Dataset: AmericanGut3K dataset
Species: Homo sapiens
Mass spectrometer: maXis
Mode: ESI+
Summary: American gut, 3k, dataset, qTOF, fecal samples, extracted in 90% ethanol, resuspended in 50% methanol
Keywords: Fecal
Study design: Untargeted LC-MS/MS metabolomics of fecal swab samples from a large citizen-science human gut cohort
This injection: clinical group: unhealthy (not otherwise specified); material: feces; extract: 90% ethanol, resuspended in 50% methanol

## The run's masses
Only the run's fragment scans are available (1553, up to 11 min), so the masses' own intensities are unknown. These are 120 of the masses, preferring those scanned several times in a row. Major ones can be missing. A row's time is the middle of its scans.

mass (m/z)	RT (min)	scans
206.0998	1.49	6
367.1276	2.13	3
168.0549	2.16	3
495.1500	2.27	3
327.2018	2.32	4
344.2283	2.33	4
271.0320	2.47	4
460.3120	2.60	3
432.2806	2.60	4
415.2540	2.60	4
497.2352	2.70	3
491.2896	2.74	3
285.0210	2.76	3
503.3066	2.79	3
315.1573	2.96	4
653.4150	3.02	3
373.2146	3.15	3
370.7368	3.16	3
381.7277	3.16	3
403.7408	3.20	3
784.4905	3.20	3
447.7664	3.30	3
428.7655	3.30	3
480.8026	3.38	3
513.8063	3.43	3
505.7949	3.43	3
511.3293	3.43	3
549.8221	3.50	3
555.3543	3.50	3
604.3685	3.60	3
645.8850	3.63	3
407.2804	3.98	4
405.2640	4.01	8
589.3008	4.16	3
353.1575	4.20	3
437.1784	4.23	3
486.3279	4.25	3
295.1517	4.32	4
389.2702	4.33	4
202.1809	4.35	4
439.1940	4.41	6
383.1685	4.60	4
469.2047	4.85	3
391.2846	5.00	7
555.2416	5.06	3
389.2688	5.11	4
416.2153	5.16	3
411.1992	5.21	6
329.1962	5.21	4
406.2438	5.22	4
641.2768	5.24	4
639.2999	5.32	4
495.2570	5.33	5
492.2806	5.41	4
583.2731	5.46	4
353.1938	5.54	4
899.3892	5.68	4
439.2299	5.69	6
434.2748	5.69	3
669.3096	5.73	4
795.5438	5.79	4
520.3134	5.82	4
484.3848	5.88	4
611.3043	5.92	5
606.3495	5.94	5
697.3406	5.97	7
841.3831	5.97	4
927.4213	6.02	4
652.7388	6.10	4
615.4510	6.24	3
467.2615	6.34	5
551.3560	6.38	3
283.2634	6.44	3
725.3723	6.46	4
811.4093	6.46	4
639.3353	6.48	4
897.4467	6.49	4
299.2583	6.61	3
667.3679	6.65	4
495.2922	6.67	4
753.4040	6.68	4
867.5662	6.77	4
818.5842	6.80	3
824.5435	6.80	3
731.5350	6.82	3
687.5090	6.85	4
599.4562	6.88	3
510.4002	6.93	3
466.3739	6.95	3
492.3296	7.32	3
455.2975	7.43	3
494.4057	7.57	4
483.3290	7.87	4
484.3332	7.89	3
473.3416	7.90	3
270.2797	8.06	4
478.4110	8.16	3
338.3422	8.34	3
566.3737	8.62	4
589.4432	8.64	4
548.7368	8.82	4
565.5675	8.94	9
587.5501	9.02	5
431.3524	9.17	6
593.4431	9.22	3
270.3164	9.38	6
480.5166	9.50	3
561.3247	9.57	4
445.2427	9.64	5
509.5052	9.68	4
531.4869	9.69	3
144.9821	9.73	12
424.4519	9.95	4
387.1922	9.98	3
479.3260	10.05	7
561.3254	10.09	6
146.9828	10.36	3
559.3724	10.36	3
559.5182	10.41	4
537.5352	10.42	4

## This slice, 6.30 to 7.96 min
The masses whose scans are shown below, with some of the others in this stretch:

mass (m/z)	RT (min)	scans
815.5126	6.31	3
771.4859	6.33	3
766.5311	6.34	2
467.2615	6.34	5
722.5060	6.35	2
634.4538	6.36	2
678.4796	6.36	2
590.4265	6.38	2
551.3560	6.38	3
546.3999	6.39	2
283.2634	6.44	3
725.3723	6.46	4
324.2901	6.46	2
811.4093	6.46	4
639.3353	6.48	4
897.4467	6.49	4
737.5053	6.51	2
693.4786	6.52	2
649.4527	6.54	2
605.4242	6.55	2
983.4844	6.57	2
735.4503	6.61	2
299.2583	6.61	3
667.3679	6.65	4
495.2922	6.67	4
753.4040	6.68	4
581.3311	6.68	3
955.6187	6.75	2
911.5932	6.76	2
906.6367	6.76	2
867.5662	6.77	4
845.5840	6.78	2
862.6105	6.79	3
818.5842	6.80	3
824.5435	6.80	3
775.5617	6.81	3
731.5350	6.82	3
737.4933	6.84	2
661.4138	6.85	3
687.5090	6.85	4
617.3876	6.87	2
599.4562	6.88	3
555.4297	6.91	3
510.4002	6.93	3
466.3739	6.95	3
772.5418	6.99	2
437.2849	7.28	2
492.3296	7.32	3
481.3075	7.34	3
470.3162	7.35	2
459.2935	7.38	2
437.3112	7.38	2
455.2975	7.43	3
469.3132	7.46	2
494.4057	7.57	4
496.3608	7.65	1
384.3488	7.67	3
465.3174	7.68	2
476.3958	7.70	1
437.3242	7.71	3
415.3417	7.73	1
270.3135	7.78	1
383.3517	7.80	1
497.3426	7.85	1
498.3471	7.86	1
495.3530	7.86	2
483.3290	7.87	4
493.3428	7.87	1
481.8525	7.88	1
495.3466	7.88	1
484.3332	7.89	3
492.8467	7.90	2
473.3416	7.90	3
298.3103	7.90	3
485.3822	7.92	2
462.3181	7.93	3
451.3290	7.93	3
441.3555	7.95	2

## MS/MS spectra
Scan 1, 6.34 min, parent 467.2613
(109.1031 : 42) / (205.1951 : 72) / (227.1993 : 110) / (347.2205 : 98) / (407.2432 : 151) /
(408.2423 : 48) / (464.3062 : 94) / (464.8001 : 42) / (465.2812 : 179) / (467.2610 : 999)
Ion formula probably C23H40NaO8+.

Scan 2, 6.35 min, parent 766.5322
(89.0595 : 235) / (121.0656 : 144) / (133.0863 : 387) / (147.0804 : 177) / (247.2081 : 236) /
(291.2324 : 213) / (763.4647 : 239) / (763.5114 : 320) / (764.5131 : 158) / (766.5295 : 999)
Ion formula probably C39H76NO13+.

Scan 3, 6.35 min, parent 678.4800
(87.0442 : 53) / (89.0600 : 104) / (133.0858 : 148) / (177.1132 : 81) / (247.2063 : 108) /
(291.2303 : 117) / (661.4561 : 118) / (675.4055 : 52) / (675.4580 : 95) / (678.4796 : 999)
Composition C35H68NO11+; not identified further. A better scan would help confirm this.

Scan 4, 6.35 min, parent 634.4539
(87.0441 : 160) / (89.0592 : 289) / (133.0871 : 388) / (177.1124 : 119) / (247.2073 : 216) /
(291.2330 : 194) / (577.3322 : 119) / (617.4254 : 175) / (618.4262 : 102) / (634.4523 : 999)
Composition C33H64NO10+; not identified further. A better scan would help confirm this.

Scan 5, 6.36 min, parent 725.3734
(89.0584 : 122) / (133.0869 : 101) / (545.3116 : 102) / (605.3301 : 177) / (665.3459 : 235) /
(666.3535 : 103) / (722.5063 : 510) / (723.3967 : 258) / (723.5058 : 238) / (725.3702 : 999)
Ion formula probably C35H58NaO14+. A better scan would help confirm this.

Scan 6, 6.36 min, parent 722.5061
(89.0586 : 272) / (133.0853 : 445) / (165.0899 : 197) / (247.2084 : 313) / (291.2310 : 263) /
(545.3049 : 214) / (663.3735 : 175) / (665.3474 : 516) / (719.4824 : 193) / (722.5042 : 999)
Ion formula probably C37H72NO12+.

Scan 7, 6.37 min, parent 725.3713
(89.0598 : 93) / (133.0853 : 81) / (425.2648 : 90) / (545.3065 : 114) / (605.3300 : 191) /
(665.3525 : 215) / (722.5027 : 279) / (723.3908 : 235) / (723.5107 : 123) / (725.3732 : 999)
Ion formula probably C35H58NaO14+. A better scan would help confirm this.

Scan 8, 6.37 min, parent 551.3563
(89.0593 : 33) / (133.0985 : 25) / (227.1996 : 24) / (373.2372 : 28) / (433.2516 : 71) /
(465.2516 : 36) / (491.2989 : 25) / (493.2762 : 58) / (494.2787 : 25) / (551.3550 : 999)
Ion formula probably C29H52NaO8+. This ion alone may not settle the call.

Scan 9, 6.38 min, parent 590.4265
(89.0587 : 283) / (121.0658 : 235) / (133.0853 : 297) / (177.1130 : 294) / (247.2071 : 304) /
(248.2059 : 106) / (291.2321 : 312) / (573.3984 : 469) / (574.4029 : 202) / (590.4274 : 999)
[M+NH4]+ of C31H56O9; a weak lead is CCCCCCCCCc1ccc(OCCOCCOCCOCCOCCOCCOCCOCCO)cc1 or something close to it. A better scan would help confirm this.
Chance of each structure for C31H56O9 [M+NH4]+:
- CCCCCCCCCc1ccc(OCCOCCOCCOCCOCCOCCOCCOCCO)cc1 (0.38)
- CCCCCCC(C)(C)c1ccc(OCCOCCOCCOCCOCCOCCOCCOCCO)cc1 (0.18)
- CCCCCCCCCc1ccccc1OCCOCCOCCOCCOCCOCCOCCOCCO (0.04)
- CCC(C)CCC(CC)c1ccc(OCCOCCOCCOCCOCCOCCOCCOCCO)cc1 (0.03)
- other (0.37)
Fragment ions:
- m/z 590.4274 C31H60NO9+ (precursor)
- m/z 573.3984 C31H57O9+
- m/z 291.2321 C19H31O2+

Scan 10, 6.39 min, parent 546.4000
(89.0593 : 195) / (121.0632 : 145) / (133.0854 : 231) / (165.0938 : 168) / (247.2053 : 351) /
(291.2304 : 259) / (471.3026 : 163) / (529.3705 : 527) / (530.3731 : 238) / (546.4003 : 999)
C29H56NO8+; most likely C29H52O8 as [M+NH4]+. No structure assigned.
Chance of each structure for C29H52O8 [M+NH4]+:
- CCCCCCC(C)(C)c1ccc(OCCOCCOCCOCCOCCOCCOCCO)cc1 (0.21)
- CCCCCCCCCc1ccc(OCCOCCOCCOCCOCCOCCOCCO)cc1 (0.12)
- other (0.67)
Fragment ions:
- m/z 546.4003 C29H56NO8+ (precursor)
- m/z 529.3705 C29H53O8+
- m/z 291.2304 C19H31O2+
- m/z 247.2053 C17H27O+

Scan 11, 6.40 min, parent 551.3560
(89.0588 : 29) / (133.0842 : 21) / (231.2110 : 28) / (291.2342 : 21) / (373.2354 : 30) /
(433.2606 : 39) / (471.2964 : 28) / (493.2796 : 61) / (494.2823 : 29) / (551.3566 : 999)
Comes out with scan 10, and the two masses fit one molecule, C29H52O8, as [M+NH4]+ there and [M+Na]+ here. The ion is then C29H52NaO8+.
Fragment ions:
- m/z 551.3566 C29H52NaO8+ (precursor)
- m/z 471.2964 C25H43O8+
- m/z 373.2354 C21H34NaO4+
- m/z 231.2110 C17H27+

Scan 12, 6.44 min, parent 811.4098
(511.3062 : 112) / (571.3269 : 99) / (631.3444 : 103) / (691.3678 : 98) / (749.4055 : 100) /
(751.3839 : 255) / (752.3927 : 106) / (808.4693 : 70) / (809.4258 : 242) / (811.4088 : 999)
Ion formula probably C41H63O16+. A better scan would help confirm this.
Chance of each structure for C41H62O16 [M+H]+:
- CCOCC1C2(C)CCC3C(C)(C(OC(C)=O)C(OC(C)=O)C4(C)C3(O)CC(C)C3OC34C(=O)OC)C2C(OC(C)=O)C(OC(C)=O)C1(COC)C(C)OC(C)=O (0.08)
- CCOCC1(C(C)OC(C)=O)C(OC(C)=O)C(OC(C)=O)C2C(C)(CCC3C2(C)C(OC(C)=O)C(OC(C)=O)C2(C)C3(O)CC(C)C3OC32C(=O)OC)C1COC (0.07)
- other (0.85)
Fragment ions:
- m/z 811.4088 C41H63O16+ (precursor)
- m/z 752.3927 C39H60O14+•
- m/z 751.3839 C39H59O14+
- m/z 749.4055 C40H61O13+
- m/z 691.3678 C37H55O12+
- m/z 631.3444 C35H51O10+
- m/z 571.3269 C33H47O8+
- m/z 511.3062 C31H43O6+

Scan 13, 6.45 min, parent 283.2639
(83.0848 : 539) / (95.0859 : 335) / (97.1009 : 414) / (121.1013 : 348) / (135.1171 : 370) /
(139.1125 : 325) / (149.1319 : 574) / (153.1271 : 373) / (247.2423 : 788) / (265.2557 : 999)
Composition C18H35O2+; not identified further.
Fragment ions:
- m/z 247.2423 C18H31+
- m/z 153.1271 C10H17O+
- m/z 149.1319 C11H17+
- m/z 139.1125 C9H15O+
- m/z 135.1171 C10H15+
- m/z 121.1013 C9H13+
- m/z 97.1009 C7H13+
- m/z 95.0859 C7H11+
- m/z 83.0848 C6H11+

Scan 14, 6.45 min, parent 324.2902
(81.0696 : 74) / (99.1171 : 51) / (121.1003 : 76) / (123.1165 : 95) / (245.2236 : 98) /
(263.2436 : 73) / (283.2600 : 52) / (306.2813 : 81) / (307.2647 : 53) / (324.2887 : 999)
Composition C20H38NO2+; not identified further. A better scan would help confirm this.

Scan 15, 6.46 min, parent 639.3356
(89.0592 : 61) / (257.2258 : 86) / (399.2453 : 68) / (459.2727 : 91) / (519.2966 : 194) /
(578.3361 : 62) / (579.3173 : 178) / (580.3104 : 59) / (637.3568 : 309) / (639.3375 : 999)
Ion formula probably C31H52NaO12+. A better scan would help confirm this.
Fragment ions:
- m/z 639.3375 C31H52NaO12+ (precursor)
- m/z 579.3173 C31H47O10+
- m/z 519.2966 C29H43O8+
- m/z 459.2727 C25H40NaO6+
- m/z 257.2258 C19H29+
- m/z 89.0592 C4H9O2+

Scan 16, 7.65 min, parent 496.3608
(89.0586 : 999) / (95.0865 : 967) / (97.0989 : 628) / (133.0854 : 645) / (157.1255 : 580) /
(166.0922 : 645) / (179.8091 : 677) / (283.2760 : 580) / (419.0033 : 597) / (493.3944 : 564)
Ion formula probably C28H50NO6+. A better scan would help confirm this.

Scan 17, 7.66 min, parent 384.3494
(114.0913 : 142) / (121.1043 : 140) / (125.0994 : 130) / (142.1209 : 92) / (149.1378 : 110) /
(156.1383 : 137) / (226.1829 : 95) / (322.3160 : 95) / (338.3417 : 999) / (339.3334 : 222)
Composition C23H46NO3+; not identified further. A better scan would help confirm this.
Fragment ions:
- m/z 338.3417 C22H44NO+
- m/z 156.1383 C9H18NO+
- m/z 114.0913 C6H12NO+

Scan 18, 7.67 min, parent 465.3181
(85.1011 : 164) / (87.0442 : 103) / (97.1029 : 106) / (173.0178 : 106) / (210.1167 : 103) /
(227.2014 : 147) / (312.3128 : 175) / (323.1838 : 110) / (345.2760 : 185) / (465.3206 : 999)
Ion formula probably C25H46NaO6+. A better scan would help confirm this.

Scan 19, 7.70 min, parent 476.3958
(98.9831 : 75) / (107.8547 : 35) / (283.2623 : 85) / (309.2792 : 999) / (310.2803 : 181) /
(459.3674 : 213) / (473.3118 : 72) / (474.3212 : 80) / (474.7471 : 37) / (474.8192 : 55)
Composition C26H54NO6+; not identified further. Some main peaks are unassigned, so the spectrum may be mixed.

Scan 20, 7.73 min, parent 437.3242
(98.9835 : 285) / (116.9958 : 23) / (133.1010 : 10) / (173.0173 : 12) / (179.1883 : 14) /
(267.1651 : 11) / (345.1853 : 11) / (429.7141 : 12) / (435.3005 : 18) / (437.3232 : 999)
Ion formula probably C24H46NaO5+. This ion alone may not settle the call.

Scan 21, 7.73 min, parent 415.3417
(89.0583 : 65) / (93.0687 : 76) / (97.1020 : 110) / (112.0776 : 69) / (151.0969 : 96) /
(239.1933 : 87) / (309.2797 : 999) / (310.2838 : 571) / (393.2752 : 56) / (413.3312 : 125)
[M+H]+ of C24H46O5; a weak lead is 2-[2-(2-hydroxyethoxy)ethoxy]ethyl (Z)-octadec-9-enoate, CCCCCCCCC=CCCCCCCCC(=O)OCCOCCOCCO or something close to it.
Fragment ions:
- m/z 309.2797 C20H37O2+
- m/z 151.0969 C6H15O4+
- m/z 97.1020 C7H13+
- m/z 93.0687 C7H9+

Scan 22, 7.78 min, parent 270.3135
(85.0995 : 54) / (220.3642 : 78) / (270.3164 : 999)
Ion formula probably C18H40N+. A better scan would help confirm this.

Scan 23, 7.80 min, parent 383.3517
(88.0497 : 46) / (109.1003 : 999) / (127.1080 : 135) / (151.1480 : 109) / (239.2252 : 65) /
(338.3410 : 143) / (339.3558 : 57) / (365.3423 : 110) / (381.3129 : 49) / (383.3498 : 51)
C24H47O3+; most likely C24H46O3 as [M+H]+. No structure assigned. A better scan would help confirm this.
Fragment ions:
- m/z 383.3498 C24H47O3+ (precursor)
- m/z 365.3423 C24H45O2+
- m/z 151.1480 C11H19+
- m/z 109.1003 C8H13+

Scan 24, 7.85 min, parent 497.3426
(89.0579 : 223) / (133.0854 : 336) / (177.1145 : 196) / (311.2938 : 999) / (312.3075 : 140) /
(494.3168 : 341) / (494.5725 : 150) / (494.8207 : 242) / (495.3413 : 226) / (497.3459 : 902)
Ion formula probably C26H50NaO7+. This ion alone may not settle the call.

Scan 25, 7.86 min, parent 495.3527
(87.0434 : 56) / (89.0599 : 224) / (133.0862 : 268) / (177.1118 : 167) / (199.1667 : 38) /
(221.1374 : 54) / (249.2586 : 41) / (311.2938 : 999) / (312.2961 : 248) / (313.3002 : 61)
Ion formula probably C24H52N2O6P+. A better scan would help confirm this.
Fragment ions:
- m/z 311.2938 C20H39O2+
- m/z 249.2586 C18H33+
- m/z 87.0434 C4H7O2+

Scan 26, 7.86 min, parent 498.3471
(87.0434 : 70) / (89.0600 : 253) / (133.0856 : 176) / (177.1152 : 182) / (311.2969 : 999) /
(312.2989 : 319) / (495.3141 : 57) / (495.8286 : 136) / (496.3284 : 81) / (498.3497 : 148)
Fragments with one fitting formula: 89.0600 C4H9O2+, 87.0434 C4H7O2+. No confident formula. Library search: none.

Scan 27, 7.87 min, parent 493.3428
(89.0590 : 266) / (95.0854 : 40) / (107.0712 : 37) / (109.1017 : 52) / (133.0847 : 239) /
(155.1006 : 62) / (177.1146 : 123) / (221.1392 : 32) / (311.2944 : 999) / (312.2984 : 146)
Fragments with one fitting formula: 109.1017 C8H13+, 89.0590 C4H9O2+. No confident formula. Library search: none.

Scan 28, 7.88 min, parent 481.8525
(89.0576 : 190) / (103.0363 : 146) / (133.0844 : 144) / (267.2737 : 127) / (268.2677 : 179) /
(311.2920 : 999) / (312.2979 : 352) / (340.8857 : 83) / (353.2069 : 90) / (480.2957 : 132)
No confident formula. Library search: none.

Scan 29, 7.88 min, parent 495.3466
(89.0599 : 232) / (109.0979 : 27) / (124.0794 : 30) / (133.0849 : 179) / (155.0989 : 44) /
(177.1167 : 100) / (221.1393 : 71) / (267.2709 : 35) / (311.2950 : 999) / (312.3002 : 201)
Ion formula probably C32H47O4+. A better scan would help confirm this.
Fragment ions:
- m/z 311.2950 C20H39O2+

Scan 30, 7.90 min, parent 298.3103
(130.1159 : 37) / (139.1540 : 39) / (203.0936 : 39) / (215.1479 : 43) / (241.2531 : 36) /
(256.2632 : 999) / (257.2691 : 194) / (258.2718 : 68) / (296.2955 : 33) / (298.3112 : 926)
C19H40NO+; most likely C19H39NO as [M+H]+. No structure assigned. A better scan would help confirm this.
Chance of each structure for C19H39NO [M+H]+:
- Hexadecanoic acid propylamide, CCCCCCCCCCCCCCCC(=O)NCCC (0.24)
- Palmitoylisopropylamide, CCCCCCCCCCCCCCCC(=O)NC(C)C (0.05)
- other (0.71)
Fragment ions:
- m/z 298.3112 C19H40NO+ (precursor)
- m/z 256.2632 C16H34NO+

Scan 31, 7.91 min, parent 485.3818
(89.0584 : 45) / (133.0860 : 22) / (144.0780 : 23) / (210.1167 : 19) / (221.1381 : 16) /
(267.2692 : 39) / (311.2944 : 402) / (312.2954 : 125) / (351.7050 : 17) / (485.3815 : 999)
Ion formula probably C28H53O6+. A better scan would help confirm this.
Chance of each structure for C28H52O6 [M+H]+:
- C=C(C)C(=O)OCCOCCOCCOC(=O)CCCCCCCCCCCCCCCCC (0.20)
- other (0.80)
Fragment ions:
- m/z 485.3815 C28H53O6+ (precursor)
- m/z 311.2944 C20H39O2+
- m/z 267.2692 C18H35O+

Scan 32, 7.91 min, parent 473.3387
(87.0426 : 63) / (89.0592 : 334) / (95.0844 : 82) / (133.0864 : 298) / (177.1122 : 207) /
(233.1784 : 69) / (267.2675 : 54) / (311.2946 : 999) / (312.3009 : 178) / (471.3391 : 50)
Ion formula probably C28H45N2O4+. A better scan would help confirm this.
Fragment ions:
- m/z 311.2946 C20H39O2+
- m/z 267.2675 C18H35O+
- m/z 95.0844 C7H11+

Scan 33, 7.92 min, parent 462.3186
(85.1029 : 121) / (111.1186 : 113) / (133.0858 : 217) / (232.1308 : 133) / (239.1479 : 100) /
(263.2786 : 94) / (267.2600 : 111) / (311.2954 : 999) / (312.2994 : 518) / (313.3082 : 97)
Ion formula probably C27H44NO5+. A better scan would help confirm this.
Chance of each structure for C27H40O5 [M+NH4]+:
- CC1CCC2(OC1)OC1CC3C4CCC5CC(O)CCC5(C)C4C(=O)C(=O)C3(C)C1C2C (0.10)
- CC1COC2(OC3CC4C5CCC6CC(O)CCC6(C)C5CC(=O)C4(C)C3C2C)C(=O)C1 (0.07)
- Nummularogenin, CC1CCC2(OC1)OC1CC3C4CCC5CC(O)C(=O)CC5(C)C4CC(=O)C3(C)C1C2C (0.03)
- other (0.80)
Fragment ions:
- m/z 311.2954 C20H39O2+

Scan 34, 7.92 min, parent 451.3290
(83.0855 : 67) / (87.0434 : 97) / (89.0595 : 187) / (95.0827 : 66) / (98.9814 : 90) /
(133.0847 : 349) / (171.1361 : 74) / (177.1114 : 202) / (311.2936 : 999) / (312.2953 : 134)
Fragments with one fitting formula: 89.0595 C4H9O2+, 87.0434 C4H7O2+, 83.0855 C6H11+. Candidate ion formulas, none certain: C23H47O8+ 0.09. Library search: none.

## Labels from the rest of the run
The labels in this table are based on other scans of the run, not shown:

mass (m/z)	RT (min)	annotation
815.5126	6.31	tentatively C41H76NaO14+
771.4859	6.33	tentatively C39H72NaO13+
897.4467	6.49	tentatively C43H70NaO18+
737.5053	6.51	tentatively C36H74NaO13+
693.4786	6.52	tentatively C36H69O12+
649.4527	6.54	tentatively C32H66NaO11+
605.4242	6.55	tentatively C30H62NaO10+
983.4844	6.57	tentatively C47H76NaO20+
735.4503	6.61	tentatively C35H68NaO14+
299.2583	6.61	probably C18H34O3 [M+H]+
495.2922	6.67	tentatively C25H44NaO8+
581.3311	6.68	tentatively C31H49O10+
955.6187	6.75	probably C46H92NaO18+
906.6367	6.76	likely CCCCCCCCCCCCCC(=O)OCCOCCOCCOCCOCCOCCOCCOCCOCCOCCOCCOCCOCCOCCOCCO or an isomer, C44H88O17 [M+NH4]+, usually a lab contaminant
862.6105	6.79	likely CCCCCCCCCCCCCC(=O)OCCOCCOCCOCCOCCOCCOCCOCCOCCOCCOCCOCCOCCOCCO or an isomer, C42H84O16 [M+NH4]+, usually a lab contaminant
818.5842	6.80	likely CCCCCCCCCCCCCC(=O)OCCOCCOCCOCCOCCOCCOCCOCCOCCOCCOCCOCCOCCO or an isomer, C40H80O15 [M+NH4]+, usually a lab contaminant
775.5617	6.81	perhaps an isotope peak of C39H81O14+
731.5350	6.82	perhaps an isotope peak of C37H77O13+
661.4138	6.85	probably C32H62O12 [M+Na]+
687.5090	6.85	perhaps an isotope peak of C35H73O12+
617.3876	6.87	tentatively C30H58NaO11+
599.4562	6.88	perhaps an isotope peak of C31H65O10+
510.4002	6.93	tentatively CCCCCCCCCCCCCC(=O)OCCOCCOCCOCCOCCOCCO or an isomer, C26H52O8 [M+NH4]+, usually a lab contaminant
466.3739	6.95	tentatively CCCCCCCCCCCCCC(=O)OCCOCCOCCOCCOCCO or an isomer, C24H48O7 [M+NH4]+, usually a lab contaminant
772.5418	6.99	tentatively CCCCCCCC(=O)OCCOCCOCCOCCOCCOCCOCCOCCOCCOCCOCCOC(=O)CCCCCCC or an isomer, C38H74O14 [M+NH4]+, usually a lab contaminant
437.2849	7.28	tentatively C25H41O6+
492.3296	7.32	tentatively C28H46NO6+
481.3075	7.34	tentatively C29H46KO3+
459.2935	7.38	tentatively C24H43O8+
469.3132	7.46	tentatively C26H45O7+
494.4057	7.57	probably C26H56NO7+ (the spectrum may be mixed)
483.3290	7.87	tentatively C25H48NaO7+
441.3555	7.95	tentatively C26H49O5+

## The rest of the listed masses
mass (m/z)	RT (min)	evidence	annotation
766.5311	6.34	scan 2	tentatively C39H76NO13+, in a PEG-type series, so probably a contaminant
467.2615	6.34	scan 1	tentatively C23H40NaO8+
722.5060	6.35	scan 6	tentatively C37H72NO12+, in a PEG-type series, so probably a contaminant
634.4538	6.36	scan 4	probably C33H64NO10+, in a PEG-type series, so probably a contaminant
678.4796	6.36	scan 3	probably C35H68NO11+, in a PEG-type series, so probably a contaminant
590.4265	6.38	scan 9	tentatively CCCCCCCCCc1ccc(OCCOCCOCCOCCOCCOCCOCCOCCO)cc1 or an isomer, C31H56O9 [M+NH4]+, usually a lab contaminant
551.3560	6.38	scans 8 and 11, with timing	probably [M+Na]+ of the molecule that gives 546.3999 (C29H52O8), in a PEG-type series, so probably a contaminant
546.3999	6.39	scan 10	probably C29H52O8 [M+NH4]+, in a PEG-type series, so probably a contaminant
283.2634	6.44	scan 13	C18H35O2+
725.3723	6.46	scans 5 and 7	tentatively C35H58NaO14+
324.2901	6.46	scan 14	probably C20H38NO2+
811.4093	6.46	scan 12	tentatively C41H63O16+
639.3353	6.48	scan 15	tentatively C31H52NaO12+
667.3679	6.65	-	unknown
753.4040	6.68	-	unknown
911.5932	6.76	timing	probably [M+Na]+ of the molecule that gives 906.6367 (C44H88O17), usually a lab contaminant
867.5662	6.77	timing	probably [M+Na]+ of the molecule that gives 862.6105 (C42H84O16), usually a lab contaminant
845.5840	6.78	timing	probably [M+H]+ of the molecule that gives 862.6105 (C42H84O16), usually a lab contaminant
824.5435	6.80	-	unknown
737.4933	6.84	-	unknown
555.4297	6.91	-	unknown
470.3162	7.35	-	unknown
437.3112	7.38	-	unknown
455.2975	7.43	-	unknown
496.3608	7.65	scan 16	tentatively C28H50NO6+
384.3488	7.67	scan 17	probably C23H46NO3+
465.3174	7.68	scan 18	tentatively C25H46NaO6+
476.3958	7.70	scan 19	probably C26H54NO6+ (the spectrum may be mixed)
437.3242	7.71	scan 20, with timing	probably [M+Na]+ of the molecule that gives 415.3417 (C24H46O5), usually a lab contaminant
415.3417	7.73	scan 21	tentatively 2-[2-(2-hydroxyethoxy)ethoxy]ethyl (Z)-octadec-9-enoate or an isomer, C24H46O5 [M+H]+, usually a lab contaminant
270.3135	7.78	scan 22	tentatively C18H40N+
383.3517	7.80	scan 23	probably C24H46O3 [M+H]+
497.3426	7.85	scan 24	tentatively C26H50NaO7+
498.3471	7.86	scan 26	unknown
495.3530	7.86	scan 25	tentatively C24H52N2O6P+
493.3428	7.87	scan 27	unknown
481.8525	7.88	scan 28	unknown
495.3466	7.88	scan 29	tentatively C32H47O4+
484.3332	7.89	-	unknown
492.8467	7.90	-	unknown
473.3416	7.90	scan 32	tentatively C28H45N2O4+
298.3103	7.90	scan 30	probably C19H39NO [M+H]+
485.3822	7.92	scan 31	tentatively C28H53O6+
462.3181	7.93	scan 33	tentatively C27H44NO5+
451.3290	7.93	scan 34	unknown

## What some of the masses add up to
- At 6.39 min, 2 masses probably come from one molecule, C29H52O8, in a PEG-type series, so probably a contaminant: 546.3999 [M+NH4]+ and 551.3560 [M+Na]+.
- At 6.76 min, 2 masses probably come from one molecule, likely CCCCCCCCCCCCCC(=O)OCCOCCOCCOCCOCCOCCOCCOCCOCCOCCOCCOCCOCCOCCOCCO or an isomer (C44H88O17), usually a lab contaminant: 906.6367 [M+NH4]+ and 911.5932 [M+Na]+.
- At 6.79 min, 3 masses probably come from one molecule, likely CCCCCCCCCCCCCC(=O)OCCOCCOCCOCCOCCOCCOCCOCCOCCOCCOCCOCCOCCOCCO or an isomer (C42H84O16), usually a lab contaminant: 862.6105 [M+NH4]+, 845.5840 [M+H]+ and 867.5662 [M+Na]+.
- At 7.73 min, 2 masses probably come from one molecule, tentatively 2-[2-(2-hydroxyethoxy)ethoxy]ethyl (Z)-octadec-9-enoate or an isomer (C24H46O5), usually a lab contaminant: 415.3417 [M+H]+ and 437.3242 [M+Na]+.